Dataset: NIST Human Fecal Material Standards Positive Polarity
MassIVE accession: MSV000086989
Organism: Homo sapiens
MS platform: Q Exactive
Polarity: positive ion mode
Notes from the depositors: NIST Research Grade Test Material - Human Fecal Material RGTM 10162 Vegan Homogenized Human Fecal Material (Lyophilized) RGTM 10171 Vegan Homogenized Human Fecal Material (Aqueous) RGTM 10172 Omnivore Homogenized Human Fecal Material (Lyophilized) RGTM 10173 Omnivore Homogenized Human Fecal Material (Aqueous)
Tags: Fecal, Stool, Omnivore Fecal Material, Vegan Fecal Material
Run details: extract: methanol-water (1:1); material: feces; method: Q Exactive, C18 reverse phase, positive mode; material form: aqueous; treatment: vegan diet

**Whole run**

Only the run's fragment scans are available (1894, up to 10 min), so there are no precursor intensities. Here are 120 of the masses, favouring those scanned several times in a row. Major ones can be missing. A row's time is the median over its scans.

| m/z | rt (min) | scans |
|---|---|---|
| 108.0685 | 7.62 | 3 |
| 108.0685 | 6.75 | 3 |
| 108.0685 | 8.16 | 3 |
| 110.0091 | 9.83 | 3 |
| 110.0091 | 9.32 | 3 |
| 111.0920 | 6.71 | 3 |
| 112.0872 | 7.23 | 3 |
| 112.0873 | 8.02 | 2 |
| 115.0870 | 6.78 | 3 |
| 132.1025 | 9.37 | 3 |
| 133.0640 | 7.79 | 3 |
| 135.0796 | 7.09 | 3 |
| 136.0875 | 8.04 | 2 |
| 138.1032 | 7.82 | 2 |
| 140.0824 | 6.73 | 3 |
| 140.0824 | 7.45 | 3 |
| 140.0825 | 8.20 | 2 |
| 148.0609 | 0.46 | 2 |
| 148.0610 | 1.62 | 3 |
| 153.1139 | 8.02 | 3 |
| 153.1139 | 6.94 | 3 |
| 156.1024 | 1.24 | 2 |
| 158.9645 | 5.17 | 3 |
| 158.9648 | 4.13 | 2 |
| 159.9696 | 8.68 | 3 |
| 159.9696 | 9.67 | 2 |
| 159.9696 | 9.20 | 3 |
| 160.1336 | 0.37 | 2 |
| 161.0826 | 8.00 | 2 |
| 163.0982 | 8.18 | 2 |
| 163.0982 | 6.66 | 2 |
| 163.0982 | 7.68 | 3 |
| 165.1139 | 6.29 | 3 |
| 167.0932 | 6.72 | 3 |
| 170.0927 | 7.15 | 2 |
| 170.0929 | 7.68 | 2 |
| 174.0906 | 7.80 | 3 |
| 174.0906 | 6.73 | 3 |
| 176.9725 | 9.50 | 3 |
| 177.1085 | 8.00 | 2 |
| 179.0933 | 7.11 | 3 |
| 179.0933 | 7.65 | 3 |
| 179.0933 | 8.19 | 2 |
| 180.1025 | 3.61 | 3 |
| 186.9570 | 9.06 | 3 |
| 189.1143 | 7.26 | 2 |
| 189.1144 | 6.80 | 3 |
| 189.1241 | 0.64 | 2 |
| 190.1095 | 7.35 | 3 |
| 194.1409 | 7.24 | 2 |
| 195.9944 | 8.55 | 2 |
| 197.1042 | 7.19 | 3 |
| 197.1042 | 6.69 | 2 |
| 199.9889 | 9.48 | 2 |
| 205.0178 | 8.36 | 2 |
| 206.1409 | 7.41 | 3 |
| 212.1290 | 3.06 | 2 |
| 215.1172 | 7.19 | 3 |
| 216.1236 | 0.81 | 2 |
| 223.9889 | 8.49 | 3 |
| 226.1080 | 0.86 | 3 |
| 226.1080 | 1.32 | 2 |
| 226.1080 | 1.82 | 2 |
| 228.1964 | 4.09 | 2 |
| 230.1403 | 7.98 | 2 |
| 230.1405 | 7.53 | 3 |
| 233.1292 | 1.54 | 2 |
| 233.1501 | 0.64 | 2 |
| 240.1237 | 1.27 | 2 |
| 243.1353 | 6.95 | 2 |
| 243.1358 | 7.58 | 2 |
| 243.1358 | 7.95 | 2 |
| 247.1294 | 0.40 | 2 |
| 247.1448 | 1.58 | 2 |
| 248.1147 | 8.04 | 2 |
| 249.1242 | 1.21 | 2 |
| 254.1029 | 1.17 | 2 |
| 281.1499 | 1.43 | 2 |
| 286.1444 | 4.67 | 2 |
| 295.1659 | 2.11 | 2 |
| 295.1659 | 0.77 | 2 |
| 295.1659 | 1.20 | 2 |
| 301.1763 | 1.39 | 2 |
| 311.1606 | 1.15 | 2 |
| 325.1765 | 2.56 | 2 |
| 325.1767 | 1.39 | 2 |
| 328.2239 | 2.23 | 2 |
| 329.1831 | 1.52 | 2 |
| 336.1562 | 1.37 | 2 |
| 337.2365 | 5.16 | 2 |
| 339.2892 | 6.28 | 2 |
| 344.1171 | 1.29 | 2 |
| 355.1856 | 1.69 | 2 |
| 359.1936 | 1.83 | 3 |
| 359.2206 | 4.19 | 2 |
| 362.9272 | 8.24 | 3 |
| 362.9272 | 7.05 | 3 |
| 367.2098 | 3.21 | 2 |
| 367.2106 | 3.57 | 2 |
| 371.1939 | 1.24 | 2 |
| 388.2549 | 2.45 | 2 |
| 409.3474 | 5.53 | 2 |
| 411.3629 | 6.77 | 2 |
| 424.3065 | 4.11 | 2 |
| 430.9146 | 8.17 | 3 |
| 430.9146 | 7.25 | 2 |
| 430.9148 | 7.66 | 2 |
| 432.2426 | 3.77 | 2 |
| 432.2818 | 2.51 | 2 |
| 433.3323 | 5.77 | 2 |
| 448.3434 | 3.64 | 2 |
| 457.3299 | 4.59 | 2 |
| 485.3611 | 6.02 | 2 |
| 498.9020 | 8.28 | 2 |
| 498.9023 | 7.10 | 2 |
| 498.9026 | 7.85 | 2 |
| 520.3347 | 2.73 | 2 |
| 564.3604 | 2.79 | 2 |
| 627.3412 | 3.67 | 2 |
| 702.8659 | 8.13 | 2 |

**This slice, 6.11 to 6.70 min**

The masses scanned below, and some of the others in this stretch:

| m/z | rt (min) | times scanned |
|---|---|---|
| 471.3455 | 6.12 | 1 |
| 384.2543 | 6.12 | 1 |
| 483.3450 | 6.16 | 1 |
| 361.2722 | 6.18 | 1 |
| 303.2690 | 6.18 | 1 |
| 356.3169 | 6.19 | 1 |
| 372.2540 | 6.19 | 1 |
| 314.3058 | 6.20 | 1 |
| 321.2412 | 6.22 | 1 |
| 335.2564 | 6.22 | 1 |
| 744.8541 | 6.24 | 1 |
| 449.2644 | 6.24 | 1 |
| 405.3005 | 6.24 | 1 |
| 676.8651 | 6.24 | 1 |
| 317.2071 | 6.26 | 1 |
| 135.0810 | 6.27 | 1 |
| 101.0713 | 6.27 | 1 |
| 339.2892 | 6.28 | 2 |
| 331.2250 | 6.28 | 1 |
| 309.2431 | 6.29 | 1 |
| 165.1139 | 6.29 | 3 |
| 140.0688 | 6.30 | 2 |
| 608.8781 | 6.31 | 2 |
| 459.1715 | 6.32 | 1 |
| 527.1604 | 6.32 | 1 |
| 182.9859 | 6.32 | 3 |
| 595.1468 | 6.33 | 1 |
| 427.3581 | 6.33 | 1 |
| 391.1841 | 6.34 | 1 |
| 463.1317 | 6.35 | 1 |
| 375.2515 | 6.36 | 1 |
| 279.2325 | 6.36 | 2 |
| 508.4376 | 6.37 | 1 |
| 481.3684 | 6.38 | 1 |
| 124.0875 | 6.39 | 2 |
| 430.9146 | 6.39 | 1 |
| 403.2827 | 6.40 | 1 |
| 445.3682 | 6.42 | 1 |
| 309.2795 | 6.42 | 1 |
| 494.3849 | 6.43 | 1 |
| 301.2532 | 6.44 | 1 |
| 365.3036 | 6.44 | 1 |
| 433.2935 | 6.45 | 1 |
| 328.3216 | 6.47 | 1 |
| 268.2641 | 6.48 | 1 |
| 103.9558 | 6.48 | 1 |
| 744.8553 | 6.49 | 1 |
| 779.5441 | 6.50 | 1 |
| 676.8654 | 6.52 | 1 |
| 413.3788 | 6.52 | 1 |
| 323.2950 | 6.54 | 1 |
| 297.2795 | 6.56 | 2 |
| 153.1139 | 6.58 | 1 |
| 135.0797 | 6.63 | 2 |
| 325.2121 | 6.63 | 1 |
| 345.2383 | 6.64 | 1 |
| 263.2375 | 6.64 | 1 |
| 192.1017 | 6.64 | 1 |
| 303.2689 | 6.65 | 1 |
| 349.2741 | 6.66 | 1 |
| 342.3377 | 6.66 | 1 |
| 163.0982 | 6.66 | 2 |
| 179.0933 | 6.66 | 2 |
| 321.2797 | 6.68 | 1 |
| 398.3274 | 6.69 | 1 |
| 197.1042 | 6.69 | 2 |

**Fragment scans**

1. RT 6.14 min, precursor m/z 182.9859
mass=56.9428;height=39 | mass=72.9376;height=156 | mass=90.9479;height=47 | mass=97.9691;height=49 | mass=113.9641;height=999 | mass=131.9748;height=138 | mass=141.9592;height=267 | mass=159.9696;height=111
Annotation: Reads as inorganic or metal-containing ion. Estimated probability 0.80.

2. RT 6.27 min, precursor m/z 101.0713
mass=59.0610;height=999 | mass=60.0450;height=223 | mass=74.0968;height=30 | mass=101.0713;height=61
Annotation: Ion C4H9N2O+, likely [M+H]+ of C4H8N2O; structure open. Estimated probability 0.82.
Peak formulas, by exact mass:
- 59.0610 = C2H7N2+ (C2H2O lost)
- 60.0450 = C2H6NO+ (C2H3N lost)
- 101.0713 = C4H9N2O+ (precursor)
Ranked candidates for C4H8N2O [M+H]+:
- N-(1-aminoethylidene)acetamide, CC(=O)N=C(C)N (20%)
- N-(methyliminomethyl)acetamide, CN=CNC(C)=O (5%)
- something else (75%)

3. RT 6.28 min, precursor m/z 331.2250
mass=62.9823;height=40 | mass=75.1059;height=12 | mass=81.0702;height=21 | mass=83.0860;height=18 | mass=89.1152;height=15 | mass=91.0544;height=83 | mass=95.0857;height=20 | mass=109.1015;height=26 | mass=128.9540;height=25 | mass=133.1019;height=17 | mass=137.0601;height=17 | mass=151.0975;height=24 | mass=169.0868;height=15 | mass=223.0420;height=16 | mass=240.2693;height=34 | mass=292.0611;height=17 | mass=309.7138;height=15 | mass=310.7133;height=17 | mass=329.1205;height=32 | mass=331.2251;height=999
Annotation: Tentative composition C19H32NaO3+. Another ion of the same compound would help confirm this.

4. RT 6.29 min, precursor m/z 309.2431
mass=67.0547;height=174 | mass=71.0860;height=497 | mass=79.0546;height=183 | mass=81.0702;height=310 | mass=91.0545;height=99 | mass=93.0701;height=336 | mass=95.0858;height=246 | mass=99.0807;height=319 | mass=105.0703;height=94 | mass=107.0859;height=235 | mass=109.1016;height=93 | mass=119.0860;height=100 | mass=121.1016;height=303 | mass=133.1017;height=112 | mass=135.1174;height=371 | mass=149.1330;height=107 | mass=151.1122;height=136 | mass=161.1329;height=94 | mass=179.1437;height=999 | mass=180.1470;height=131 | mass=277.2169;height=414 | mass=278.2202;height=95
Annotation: Tentatively the lipid FA 18:3;O methyl ester (C19H32O3, [M+H]+). Estimated probability 0.65.
Peak formulas, by exact mass:
- 67.0547 = C5H7+
- 71.0860 = C5H11+
- 79.0546 = C6H7+
- 81.0702 = C6H9+
- 91.0545 = C7H7+
- 93.0701 = C7H9+
- 95.0858 = C7H11+
- 99.0807 = C6H11O+
- 105.0703 = C8H9+
- 107.0859 = C8H11+
- 109.1016 = C8H13+
- 119.0860 = C9H11+
- 121.1016 = C9H13+
- 133.1017 = C10H13+
- 135.1174 = C10H15+
- 149.1330 = C11H17+
- 151.1122 = C10H15O+
- 161.1329 = C12H17+
- 179.1437 = C12H19O+
- 277.2169 = C18H29O2+ (CH4O lost)

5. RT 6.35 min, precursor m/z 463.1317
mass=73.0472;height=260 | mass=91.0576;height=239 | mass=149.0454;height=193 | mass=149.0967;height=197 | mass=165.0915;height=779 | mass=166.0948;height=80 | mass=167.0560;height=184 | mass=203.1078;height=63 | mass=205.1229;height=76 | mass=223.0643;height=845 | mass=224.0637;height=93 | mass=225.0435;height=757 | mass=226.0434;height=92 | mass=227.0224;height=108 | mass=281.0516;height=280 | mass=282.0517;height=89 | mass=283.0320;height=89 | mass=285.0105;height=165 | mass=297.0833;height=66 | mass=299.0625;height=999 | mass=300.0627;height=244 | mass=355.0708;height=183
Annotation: By mass alone: 149.0967 C10H13O+, 149.0454 C5H9O5+. Formula: undetermined. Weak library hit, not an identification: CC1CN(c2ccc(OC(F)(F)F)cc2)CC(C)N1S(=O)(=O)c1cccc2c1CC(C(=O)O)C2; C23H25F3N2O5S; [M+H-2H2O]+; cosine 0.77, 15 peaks.

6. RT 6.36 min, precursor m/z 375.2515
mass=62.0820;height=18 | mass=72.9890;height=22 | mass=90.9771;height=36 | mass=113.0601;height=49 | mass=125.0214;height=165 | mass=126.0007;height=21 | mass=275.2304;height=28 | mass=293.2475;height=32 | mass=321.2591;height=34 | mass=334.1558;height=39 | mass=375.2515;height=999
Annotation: Tentative composition C21H36NaO4+. A better scan would help confirm this. Estimated probability 0.69.
Peak formulas, by exact mass:
- 113.0601 = C6H9O2+
- 125.0214 = C4H6NaO3+
- 293.2475 = C19H33O2+ (C2H3NaO2 lost)
- 375.2515 = C21H36NaO4+ (precursor)

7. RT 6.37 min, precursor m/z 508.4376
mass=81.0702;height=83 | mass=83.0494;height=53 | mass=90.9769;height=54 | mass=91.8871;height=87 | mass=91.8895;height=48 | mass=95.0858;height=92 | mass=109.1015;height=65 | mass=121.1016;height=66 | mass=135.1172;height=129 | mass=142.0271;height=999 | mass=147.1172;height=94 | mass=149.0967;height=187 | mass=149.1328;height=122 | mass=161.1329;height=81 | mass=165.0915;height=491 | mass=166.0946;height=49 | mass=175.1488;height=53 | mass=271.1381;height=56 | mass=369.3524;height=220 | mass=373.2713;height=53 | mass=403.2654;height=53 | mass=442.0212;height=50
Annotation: By mass alone: 165.0915 C10H13O2+, 161.1329 C12H17+, 149.1328 C11H17+, 149.0967 C10H13O+, 147.1172 C11H15+, 135.1172 C10H15+, 121.1016 C9H13+, 109.1015 C8H13+, 95.0858 C7H11+, 83.0494 C5H7O+, 81.0702 C6H9+. Formula: undetermined. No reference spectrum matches.

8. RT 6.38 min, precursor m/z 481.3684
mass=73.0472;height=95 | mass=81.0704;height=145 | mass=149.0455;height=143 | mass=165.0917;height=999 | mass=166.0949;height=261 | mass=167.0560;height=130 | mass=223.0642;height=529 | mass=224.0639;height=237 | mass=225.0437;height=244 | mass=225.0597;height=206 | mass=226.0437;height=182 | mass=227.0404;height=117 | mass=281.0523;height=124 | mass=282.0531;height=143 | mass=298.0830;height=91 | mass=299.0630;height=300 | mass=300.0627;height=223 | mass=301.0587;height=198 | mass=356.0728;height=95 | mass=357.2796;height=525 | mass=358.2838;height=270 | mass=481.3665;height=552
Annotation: By mass alone: 165.0917 C10H13O2+, 81.0704 C6H9+. Formula: undetermined. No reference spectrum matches.

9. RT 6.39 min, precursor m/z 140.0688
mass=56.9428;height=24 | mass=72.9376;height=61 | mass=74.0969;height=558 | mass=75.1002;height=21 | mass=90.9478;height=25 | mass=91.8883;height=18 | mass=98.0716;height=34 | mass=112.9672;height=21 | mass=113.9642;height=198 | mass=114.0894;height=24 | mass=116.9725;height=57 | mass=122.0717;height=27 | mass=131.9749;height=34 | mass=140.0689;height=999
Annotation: By mass alone: 98.0716 C4H8N3+. Formula: undetermined. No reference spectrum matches.

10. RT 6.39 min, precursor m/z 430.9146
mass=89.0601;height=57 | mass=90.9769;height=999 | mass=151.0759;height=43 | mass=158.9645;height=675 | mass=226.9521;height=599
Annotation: Reads as salt cluster ion. Estimated probability 0.84.

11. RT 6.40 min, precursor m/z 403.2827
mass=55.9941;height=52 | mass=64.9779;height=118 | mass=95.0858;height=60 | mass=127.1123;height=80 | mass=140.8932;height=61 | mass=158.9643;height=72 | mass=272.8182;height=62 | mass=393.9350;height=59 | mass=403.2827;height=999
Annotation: The ion is C23H40NaO4+. Another ion of the same compound would help confirm this.

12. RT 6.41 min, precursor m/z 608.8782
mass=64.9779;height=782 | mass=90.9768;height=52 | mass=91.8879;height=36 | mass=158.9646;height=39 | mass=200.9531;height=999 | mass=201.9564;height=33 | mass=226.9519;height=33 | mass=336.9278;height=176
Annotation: Reads as inorganic or metal-containing ion. Estimated probability 0.80.

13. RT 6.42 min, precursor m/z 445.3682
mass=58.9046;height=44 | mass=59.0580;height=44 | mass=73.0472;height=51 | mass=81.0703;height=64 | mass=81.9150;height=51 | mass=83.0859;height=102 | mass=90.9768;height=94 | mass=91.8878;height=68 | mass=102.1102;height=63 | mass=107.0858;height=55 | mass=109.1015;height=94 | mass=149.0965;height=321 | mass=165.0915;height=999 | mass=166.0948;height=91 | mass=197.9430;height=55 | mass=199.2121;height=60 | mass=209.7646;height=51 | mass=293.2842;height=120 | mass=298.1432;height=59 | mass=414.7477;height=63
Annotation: Ion C29H49O3+, likely [M+H]+ of C29H48O3; structure open. A better scan would help confirm this. Estimated probability 0.79.
Peak formulas, by exact mass:
- 81.0703 = C6H9+
- 83.0859 = C6H11+
- 107.0858 = C8H11+
- 109.1015 = C8H13+
- 149.0965 = C10H13O+
- 165.0915 = C10H13O2+
- 293.2842 = C20H37O+

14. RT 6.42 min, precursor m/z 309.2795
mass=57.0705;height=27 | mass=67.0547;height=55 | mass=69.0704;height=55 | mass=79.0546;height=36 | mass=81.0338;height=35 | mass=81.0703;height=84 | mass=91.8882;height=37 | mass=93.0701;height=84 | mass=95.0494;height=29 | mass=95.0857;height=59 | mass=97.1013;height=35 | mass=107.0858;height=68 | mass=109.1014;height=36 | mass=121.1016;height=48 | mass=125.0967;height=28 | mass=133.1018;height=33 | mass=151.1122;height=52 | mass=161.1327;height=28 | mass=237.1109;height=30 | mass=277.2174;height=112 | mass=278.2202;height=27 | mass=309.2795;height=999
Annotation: The ion is C20H37O2+. Estimated probability 1.00.
Peak formulas, by exact mass:
- 57.0705 = C4H9+
- 67.0547 = C5H7+
- 69.0704 = C5H9+
- 79.0546 = C6H7+
- 81.0338 = C5H5O+
- 81.0703 = C6H9+
- 93.0701 = C7H9+
- 95.0494 = C6H7O+
- 95.0857 = C7H11+
- 97.1013 = C7H13+
- 107.0858 = C8H11+
- 109.1014 = C8H13+
- 121.1016 = C9H13+
- 125.0967 = C8H13O+
- 133.1018 = C10H13+
- 151.1122 = C10H15O+
- 161.1327 = C12H17+
- 309.2795 = C20H37O2+ (precursor)

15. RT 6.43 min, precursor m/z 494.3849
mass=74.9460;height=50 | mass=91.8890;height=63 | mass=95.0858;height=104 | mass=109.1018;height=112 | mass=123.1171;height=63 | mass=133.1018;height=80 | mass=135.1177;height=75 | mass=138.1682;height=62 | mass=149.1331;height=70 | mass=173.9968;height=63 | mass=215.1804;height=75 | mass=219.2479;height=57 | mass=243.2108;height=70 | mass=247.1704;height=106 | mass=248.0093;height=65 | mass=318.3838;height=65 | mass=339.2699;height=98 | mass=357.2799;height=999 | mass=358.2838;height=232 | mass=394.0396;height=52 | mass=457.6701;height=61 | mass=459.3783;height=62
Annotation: Tentative composition C29H52NO5+. Some main peaks are unassigned, so the spectrum may be mixed.

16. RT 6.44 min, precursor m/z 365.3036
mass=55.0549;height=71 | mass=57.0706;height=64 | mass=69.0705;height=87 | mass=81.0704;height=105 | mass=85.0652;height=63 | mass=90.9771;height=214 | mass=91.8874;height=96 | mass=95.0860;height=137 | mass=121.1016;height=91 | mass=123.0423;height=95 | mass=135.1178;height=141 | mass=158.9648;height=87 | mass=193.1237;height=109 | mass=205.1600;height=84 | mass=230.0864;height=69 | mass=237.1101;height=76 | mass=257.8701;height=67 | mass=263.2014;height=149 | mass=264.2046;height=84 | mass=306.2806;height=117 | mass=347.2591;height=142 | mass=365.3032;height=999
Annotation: By mass alone: 135.1178 C10H15+, 121.1016 C9H13+, 95.0860 C7H11+, 85.0652 C5H9O+, 81.0704 C6H9+, 69.0705 C5H9+, 55.0549 C4H7+. Formula: undetermined. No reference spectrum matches.

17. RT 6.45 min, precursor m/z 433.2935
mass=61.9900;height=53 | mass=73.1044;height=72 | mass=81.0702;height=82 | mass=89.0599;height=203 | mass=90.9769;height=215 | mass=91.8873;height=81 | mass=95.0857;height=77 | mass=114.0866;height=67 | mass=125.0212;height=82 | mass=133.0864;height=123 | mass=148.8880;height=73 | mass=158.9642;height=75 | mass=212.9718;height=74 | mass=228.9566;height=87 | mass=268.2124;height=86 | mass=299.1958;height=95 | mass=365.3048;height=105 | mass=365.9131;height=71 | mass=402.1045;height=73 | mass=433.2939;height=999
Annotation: Tentative composition C24H42NaO5+. Another ion of the same compound would help confirm this.

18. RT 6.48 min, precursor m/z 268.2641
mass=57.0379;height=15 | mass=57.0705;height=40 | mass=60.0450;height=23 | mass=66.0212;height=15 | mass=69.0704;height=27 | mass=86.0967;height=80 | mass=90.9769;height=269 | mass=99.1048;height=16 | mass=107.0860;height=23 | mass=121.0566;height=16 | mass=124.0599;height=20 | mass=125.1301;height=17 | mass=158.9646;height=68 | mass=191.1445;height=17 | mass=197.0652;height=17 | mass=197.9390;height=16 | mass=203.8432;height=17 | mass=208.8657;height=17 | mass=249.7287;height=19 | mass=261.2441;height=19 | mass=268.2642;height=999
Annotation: By mass alone: 86.0967 C5H12N+, 69.0704 C5H9+, 60.0450 C2H6NO+, 57.0705 C4H9+. Formula: undetermined. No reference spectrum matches.

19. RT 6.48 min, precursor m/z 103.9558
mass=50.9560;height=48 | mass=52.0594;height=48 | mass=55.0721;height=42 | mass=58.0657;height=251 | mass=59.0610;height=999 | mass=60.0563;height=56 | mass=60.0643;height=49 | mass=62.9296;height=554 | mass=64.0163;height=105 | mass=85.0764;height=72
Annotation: Formula: undetermined. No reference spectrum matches.

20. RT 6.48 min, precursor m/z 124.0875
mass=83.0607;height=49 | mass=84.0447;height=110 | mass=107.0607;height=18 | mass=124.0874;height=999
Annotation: The ion is C6H10N3+.

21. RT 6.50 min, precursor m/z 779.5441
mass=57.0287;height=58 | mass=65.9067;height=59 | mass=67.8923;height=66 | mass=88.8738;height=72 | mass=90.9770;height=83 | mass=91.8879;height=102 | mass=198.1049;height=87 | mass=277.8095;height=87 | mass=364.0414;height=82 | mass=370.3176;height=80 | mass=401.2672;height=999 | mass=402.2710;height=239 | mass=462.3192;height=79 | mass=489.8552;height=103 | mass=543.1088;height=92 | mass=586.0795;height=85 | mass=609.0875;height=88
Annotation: Tentative composition C46H76NaO8+. Another ion of the same compound would help confirm this. Estimated probability 0.59.
Peak formulas, by exact mass:
- 401.2672 = C23H38NaO4+

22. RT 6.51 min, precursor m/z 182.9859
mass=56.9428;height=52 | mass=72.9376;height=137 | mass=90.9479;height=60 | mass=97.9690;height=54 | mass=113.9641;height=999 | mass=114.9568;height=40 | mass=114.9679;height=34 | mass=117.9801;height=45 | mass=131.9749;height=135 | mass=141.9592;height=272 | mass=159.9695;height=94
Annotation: Reads as inorganic or metal-containing ion. Estimated probability 0.80.

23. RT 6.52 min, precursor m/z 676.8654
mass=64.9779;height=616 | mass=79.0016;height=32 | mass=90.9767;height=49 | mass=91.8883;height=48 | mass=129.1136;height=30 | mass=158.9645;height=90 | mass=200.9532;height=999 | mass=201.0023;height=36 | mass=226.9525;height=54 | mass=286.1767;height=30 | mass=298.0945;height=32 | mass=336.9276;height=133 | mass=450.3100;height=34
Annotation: Reads as inorganic or metal-containing ion. Estimated probability 0.80.

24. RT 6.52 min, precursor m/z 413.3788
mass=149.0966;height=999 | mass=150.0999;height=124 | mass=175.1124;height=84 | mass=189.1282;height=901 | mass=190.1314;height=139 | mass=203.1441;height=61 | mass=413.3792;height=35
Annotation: [M+H-H2O]+ of C29H50O2; a weak lead is alpha-Tocopherol, Cc1c(C)c2c(c(C)c1O)CCC(C)(CCCC(C)CCCC(C)CCCC(C)C)O2 or something close to it. Estimated probability 0.61. Class: Prenol lipids.
Peak formulas, by exact mass:
- 149.0966 = C10H13O+
- 175.1124 = C12H15O+
- 189.1282 = C13H17O+
- 203.1441 = C14H19O+
- 413.3792 = C29H49O+ (precursor)

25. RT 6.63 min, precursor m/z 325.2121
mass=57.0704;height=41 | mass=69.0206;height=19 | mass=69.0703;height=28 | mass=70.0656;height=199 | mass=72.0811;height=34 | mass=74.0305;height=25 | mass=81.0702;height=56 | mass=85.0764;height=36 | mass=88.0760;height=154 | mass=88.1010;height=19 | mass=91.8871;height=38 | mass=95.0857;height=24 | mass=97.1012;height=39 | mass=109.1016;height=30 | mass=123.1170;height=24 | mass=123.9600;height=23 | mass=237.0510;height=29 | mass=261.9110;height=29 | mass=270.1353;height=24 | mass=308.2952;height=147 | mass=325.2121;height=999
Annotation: By mass alone: 123.1170 C9H15+, 109.1016 C8H13+, 97.1012 C7H13+, 95.0857 C7H11+, 88.0760 C4H10NO+, 85.0764 C4H9N2+, 81.0702 C6H9+, 72.0811 C4H10N+, 70.0656 C4H8N+, 69.0703 C5H9+, 57.0704 C4H9+. Formula: undetermined. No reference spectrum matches.

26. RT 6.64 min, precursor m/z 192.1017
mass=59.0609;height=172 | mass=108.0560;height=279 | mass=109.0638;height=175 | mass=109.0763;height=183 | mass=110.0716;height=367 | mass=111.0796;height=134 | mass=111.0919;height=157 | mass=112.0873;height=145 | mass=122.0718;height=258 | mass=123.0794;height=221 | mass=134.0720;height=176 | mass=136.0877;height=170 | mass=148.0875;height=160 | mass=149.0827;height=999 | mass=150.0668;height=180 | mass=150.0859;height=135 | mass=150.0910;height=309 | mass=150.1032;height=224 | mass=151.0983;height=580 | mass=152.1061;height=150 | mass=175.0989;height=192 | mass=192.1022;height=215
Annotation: Precursor loses C2H2O to 150.0910. By mass alone: 151.0983 C7H11N4+, 150.1032 C8H12N3+, 149.0827 C7H9N4+, 148.0875 C8H10N3+, 136.0877 C7H10N3+, 134.0720 C7H8N3+, 122.0718 C6H8N3+, 112.0873 C5H10N3+, 111.0919 C6H11N2+, 59.0609 C2H7N2+. Formula: undetermined. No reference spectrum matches.

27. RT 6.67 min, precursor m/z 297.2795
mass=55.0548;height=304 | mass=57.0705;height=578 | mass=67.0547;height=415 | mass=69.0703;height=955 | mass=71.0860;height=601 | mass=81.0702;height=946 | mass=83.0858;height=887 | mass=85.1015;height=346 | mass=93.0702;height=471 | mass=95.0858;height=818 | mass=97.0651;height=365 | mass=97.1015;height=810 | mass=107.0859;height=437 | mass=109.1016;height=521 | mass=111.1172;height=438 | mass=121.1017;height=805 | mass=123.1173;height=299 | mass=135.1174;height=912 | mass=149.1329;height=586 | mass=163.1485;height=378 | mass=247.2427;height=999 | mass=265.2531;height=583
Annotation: Tentatively the lipid FA 18:1 methyl ester (C19H36O2, [M+H]+). Estimated probability 0.65.
Peak formulas, by exact mass:
- 55.0548 = C4H7+
- 57.0705 = C4H9+
- 67.0547 = C5H7+
- 69.0703 = C5H9+
- 71.0860 = C5H11+
- 81.0702 = C6H9+
- 83.0858 = C6H11+
- 85.1015 = C6H13+
- 93.0702 = C7H9+
- 95.0858 = C7H11+
- 97.0651 = C6H9O+
- 97.1015 = C7H13+
- 107.0859 = C8H11+
- 109.1016 = C8H13+
- 111.1172 = C8H15+
- 121.1017 = C9H13+
- 123.1173 = C9H15+
- 135.1174 = C10H15+
- 149.1329 = C11H17+
- 163.1485 = C12H19+
- 247.2427 = C18H31+
- 265.2531 = C18H33O+ (CH4O lost)

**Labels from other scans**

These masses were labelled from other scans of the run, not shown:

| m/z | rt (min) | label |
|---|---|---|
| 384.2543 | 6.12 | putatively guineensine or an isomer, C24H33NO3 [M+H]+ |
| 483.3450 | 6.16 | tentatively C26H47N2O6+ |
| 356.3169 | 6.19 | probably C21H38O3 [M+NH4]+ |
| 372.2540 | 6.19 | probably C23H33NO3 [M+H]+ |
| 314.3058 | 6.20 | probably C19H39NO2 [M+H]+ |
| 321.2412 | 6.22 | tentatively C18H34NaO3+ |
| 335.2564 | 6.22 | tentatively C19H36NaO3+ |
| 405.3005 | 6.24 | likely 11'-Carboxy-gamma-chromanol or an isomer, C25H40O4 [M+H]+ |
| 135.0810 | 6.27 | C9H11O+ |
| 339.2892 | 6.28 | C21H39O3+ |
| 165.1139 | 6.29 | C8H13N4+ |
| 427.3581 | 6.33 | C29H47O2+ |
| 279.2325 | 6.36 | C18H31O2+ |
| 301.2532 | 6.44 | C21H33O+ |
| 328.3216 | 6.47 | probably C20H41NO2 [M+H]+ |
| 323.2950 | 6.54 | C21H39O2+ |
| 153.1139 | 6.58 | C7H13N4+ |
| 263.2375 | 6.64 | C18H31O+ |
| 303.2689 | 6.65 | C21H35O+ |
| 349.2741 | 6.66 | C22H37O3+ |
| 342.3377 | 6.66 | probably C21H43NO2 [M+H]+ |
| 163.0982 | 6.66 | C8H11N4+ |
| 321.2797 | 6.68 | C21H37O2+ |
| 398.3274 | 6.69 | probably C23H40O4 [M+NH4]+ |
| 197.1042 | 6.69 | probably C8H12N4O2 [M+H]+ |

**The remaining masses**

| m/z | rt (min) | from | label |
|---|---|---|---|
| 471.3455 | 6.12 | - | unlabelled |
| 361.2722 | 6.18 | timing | probably [M+Na]+ of the molecule that gives 356.3169 (C21H38O3) |
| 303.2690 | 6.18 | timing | probably [M+H-2H2O]+ of the molecule that gives 356.3169 (C21H38O3) |
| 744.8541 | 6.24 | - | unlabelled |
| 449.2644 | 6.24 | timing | probably [M+2Na-H]+ of the molecule that gives 405.3005 (likely 11'-Carboxy-gamma-chromanol or an isomer) |
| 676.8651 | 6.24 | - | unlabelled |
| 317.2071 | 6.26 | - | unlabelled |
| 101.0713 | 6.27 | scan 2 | probably C4H8N2O [M+H]+ |
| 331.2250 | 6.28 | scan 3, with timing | probably [M+Na]+ of the molecule that gives 309.2431 (tentatively FA 18:3;O methyl ester) |
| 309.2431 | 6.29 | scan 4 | tentatively FA 18:3;O methyl ester, C19H32O3 [M+H]+ |
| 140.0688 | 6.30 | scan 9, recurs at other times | unlabelled (perhaps background, or a peak's tail) |
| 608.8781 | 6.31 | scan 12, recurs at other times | probably an inorganic or metal-containing ion (perhaps background, or a peak's tail) |
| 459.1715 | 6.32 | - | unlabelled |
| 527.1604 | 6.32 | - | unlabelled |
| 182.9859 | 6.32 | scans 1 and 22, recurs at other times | probably an inorganic or metal-containing ion (perhaps background, or a peak's tail) |
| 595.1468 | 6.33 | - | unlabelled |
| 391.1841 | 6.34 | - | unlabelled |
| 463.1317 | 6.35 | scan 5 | unlabelled |
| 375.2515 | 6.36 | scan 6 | tentatively C21H36NaO4+ |
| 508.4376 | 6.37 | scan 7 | unlabelled |
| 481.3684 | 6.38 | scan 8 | unlabelled |
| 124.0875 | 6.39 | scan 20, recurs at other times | probably C6H10N3+ (perhaps background, or a peak's tail) |
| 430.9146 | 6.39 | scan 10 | probably a salt cluster ion |
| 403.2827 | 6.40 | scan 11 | probably C23H40NaO4+ |
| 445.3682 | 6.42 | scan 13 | probably C29H48O3 [M+H]+ |
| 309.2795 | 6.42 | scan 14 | C20H37O2+ |
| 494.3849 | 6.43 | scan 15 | tentatively C29H52NO5+ (the spectrum may be mixed) |
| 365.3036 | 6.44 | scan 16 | unlabelled |
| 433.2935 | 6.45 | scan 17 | tentatively C24H42NaO5+ |
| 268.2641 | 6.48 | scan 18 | unlabelled |
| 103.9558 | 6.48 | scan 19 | unlabelled |
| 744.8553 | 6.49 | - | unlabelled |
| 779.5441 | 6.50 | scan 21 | tentatively C46H76NaO8+ |
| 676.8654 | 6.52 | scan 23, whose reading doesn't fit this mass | unlabelled |
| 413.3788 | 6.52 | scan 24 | tentatively alpha-Tocopherol or an isomer, C29H50O2 [M+H-H2O]+ |
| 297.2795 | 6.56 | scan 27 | tentatively FA 18:1 methyl ester, C19H36O2 [M+H]+ |
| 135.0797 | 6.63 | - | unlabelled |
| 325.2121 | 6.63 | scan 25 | unlabelled |
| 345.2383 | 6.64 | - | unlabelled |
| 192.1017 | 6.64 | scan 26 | unlabelled |
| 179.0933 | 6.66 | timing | probably [M+H-H2O]+ of the molecule that gives 197.1042 (C8H12N4O2) |

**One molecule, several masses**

- At 6.19 min, 3 masses probably come from one molecule, C21H38O3: 356.3169 [M+NH4]+, 361.2722 [M+Na]+ and 303.2690 [M+H-2H2O]+.
- At 6.24 min, 2 masses probably come from one molecule, likely 11'-Carboxy-gamma-chromanol or an isomer (C25H40O4): 405.3005 [M+H]+ and 449.2644 [M+2Na-H]+.
- At 6.29 min, 2 masses probably come from one molecule, tentatively FA 18:3;O methyl ester (C19H32O3): 309.2431 [M+H]+ and 331.2250 [M+Na]+.
- At 6.69 min, 2 masses probably come from one molecule, C8H12N4O2: 197.1042 [M+H]+ and 179.0933 [M+H-H2O]+.